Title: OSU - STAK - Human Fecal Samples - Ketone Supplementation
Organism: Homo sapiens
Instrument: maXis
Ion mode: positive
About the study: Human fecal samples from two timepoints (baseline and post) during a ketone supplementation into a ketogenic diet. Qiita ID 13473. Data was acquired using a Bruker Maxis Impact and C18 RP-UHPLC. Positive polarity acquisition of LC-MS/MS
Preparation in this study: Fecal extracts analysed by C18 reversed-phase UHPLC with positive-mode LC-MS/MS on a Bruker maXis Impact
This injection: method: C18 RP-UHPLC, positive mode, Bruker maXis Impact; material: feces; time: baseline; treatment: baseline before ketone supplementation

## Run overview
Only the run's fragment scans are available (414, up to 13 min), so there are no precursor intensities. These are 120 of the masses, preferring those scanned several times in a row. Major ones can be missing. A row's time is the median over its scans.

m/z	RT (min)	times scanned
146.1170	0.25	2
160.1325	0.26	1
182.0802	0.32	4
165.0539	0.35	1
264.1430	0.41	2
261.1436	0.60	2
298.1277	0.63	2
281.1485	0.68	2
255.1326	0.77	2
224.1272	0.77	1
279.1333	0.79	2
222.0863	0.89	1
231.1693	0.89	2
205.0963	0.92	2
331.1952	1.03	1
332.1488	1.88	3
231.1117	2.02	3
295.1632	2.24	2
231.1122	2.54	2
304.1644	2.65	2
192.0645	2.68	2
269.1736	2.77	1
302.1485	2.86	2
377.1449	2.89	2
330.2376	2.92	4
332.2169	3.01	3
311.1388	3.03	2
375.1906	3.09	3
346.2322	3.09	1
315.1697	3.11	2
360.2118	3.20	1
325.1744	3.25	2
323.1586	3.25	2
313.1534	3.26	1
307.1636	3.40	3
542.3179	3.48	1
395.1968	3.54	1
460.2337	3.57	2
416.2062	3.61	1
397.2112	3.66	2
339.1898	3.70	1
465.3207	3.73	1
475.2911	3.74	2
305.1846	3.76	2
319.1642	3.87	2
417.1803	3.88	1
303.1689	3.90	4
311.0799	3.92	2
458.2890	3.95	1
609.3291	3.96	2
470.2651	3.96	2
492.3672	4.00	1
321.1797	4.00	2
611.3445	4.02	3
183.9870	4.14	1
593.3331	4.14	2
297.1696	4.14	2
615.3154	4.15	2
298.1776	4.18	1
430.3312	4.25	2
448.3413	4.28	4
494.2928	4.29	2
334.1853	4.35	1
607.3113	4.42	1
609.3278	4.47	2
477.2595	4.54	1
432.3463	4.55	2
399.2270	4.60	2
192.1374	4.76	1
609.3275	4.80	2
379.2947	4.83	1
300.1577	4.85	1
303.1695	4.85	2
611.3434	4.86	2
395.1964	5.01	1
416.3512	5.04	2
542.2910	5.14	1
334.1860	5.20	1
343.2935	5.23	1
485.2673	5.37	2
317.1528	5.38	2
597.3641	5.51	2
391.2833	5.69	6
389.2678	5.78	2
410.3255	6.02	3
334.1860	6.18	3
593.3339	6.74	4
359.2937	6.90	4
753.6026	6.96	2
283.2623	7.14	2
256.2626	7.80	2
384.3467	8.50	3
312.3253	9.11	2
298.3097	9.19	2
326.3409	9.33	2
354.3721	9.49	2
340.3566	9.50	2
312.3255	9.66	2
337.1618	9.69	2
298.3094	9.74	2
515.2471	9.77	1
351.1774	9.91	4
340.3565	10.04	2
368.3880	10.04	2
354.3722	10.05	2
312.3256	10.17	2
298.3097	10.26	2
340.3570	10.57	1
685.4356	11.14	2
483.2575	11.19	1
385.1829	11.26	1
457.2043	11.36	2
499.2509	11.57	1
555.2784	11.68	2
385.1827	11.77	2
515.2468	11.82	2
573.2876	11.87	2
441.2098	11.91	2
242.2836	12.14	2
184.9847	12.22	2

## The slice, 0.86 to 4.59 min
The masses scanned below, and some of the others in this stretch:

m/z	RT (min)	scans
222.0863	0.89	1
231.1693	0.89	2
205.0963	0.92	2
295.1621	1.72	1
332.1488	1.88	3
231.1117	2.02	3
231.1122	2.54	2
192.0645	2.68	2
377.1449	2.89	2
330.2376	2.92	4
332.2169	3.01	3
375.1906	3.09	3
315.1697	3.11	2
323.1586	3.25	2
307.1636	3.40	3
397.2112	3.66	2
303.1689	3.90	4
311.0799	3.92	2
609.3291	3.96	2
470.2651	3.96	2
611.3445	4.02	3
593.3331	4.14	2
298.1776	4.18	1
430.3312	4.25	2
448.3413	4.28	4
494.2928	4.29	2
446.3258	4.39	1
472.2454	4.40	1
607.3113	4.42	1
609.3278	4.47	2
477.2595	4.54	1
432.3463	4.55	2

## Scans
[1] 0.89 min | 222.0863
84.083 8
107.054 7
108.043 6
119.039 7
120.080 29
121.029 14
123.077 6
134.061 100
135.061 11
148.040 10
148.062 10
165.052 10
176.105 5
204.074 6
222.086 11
Tentative composition C10H12N3O3+. This spectrum alone may not be enough to confirm it.
Possible structures for C10H11N3O3 [M+H]+ (probability): phorbatopsin B, NC1=NC(=O)C(C(O)c2ccc(O)cc2)N1: 0.12; other: 0.88
Fragment ions: 108.043: C6H6NO+; 120.080: C8H10N+; 121.029: C7H5O2+; 134.061: C8H8NO+ (C2H4N2O2 lost); 148.040: C8H6NO2+ (C2H6N2O lost); 165.052: C7H7N3O2+•; 222.086: precursor

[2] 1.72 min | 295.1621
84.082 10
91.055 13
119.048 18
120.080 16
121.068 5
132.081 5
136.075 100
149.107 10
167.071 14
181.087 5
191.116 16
[M+H]+ of C15H22N2O4; probably H-Tyr-Leu-OH, CC(C)CC(NC(=O)C(N)Cc1ccc(O)cc1)C(=O)O or a near isomer. Likely class: Carboxylic acids and derivatives.
Possible structures for C15H22N2O4 [M+H]+ (probability): H-Tyr-Leu-OH, CC(C)CC(NC(=O)C(N)Cc1ccc(O)cc1)C(=O)O: 0.38; H-Tyr-Ile-OH, CCC(C)C(NC(=O)C(N)Cc1ccc(O)cc1)C(=O)O: 0.09; other: 0.53
Fragment ions: 91.055: C7H7+; 120.080: C8H10N+; 132.081: C9H10N+; 136.075: C8H10NO+; 149.107: C9H13N2+; 167.071: C9H11O3+

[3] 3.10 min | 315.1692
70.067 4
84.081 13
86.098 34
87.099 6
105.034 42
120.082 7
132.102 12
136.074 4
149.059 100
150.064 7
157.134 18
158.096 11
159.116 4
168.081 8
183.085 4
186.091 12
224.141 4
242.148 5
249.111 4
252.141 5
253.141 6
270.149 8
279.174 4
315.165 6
Fragments with one fitting formula: 158.096 C11H12N+, 157.134 C8H17N2O+, 132.102 C6H14NO2+, 84.081 C5H10N+.

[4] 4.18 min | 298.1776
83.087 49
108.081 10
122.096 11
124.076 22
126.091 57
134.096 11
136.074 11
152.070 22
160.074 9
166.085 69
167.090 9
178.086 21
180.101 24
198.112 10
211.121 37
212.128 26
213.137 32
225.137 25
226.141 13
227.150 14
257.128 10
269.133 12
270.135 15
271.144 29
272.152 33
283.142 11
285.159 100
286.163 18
Fragments with one fitting formula: 134.096 C9H12N+, 122.096 C8H12N+, 108.081 C7H10N+.

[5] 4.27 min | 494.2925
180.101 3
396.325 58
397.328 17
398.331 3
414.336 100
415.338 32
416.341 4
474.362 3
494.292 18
Likely formula C27H43NO5S ([M+H]+, ion C27H44NO5S+).
Fragment ions: 396.325: C27H42NO+ (H2O4S lost); 414.336: C27H44NO2+ (SO3 lost); 494.292: precursor

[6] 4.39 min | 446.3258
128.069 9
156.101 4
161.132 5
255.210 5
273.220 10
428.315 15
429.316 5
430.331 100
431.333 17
Ion formula C27H44NO4+; adduct and structure open.

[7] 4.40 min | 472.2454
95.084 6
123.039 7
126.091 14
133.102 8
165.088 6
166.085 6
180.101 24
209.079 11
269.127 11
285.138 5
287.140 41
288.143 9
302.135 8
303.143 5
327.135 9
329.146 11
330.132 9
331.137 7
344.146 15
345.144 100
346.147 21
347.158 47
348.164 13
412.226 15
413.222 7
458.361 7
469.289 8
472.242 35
Tentative composition C25H34N3O6+. This scan alone may not settle the call.
Fragment ions: 126.091: C7H12NO+; 166.085: C9H12NO2+; 180.101: C10H14NO2+; 209.079: C9H11N3O3+•; 269.127: C16H17N2O2+; 287.140: C16H19N2O3+; 302.135: C12H20N3O6+; 327.135: C18H19N2O4+; 330.132: C18H20NO5+; 345.144: C18H21N2O5+; 347.158: C18H23N2O5+; 472.242: precursor

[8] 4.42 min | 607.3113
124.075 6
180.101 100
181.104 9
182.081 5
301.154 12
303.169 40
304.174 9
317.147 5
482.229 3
Likely formula C33H42N4O7 ([M+H]+, ion C33H43N4O7+).
Fragment ions: 124.075: C7H10NO+; 180.101: C10H14NO2+; 182.081: C9H12NO3+; 301.154: C17H21N2O3+; 303.169: C17H23N2O3+; 317.147: C17H21N2O4+

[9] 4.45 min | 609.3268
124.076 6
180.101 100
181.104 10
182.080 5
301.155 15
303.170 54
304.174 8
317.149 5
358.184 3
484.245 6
Likely formula C33H44N4O7 ([M+H]+, ion C33H45N4O7+).
Fragment ions: 124.076: C7H10NO+; 180.101: C10H14NO2+; 182.080: C9H12NO3+; 301.155: C17H21N2O3+; 303.170: C17H23N2O3+; 317.149: C17H21N2O4+

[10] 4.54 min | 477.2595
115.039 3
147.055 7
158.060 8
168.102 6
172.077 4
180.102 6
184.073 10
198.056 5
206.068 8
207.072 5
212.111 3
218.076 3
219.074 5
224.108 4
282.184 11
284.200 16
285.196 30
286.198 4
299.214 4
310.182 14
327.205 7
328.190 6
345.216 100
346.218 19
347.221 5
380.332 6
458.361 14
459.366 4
Likely formula C25H36N2O7 ([M+H]+, ion C25H37N2O7+).
Fragment ions: 147.055: C8H7N2O+; 158.060: C10H8NO+; 168.102: C9H14NO2+; 180.102: C10H14NO2+; 198.056: C12H8NO2+; 282.184: C19H24NO+; 284.200: C19H26NO+; 285.196: C18H25N2O+; 327.205: C20H27N2O2+; 328.190: C20H26NO3+; 345.216: C20H29N2O3+

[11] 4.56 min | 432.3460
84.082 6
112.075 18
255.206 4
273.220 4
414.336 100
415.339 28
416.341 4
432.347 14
Tentatively CC1CNC2C(C)C3C(CC4C5CCC6CC(O)CCC6(C)C5CCC43C)OC2(O)C1 or a related isomer (C27H45NO3, [M+H]+). Likely class: Steroids and steroid derivatives.
Possible structures for C27H45NO3 [M+H]+ (probability): CC1CNC2C(C)C3C(CC4C5CCC6CC(O)CCC6(C)C5CCC43C)OC2(O)C1: 0.35; CC1CNC2(CC1O)OC1CC3C4CCC5CC(O)CCC5(C)C4CCC3(C)C1C2C: 0.06; Peimine, CC1CCC2N(C1)CC1C3CC4C(CC(O)C5CC(O)CCC54C)C3CCC1C2(C)O: 0.03; other: 0.56
Fragment ions: 112.075: C6H10NO+; 414.336: C27H44NO2+ (H2O lost); 432.347: precursor

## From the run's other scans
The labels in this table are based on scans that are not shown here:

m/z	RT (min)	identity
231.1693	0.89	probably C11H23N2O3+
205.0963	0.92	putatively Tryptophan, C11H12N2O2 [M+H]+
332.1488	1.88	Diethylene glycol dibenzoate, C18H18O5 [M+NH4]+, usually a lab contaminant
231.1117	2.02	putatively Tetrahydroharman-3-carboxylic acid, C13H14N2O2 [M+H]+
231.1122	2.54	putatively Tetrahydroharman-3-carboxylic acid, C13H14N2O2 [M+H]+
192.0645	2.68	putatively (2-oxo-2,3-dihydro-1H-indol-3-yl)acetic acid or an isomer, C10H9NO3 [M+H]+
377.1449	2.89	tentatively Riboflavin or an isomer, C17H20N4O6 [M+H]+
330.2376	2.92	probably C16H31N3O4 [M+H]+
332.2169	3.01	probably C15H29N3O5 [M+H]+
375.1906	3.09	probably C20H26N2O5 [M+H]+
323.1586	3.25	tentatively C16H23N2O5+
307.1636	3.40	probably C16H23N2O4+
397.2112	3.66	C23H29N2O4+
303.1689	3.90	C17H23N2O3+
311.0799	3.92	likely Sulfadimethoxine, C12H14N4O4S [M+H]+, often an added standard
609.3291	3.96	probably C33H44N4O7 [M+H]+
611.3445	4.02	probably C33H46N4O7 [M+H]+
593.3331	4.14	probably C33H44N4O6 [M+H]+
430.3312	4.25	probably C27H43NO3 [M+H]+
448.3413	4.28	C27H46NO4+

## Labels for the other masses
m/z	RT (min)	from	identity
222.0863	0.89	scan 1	tentatively C10H12N3O3+
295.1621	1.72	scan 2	likely H-Tyr-Leu-OH or an isomer, C15H22N2O4 [M+H]+
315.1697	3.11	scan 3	unknown
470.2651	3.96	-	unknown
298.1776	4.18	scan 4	unknown
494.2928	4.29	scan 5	probably C27H43NO5S [M+H]+
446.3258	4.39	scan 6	probably C27H44NO4+
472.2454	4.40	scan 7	tentatively C25H34N3O6+
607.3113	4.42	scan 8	probably C33H42N4O7 [M+H]+
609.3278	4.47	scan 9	probably C33H44N4O7 [M+H]+
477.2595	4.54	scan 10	probably C25H36N2O7 [M+H]+
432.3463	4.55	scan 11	tentatively CC1CNC2C(C)C3C(CC4C5CCC6CC(O)CCC6(C)C5CCC43C)OC2(O)C1 or an isomer, C27H45NO3 [M+H]+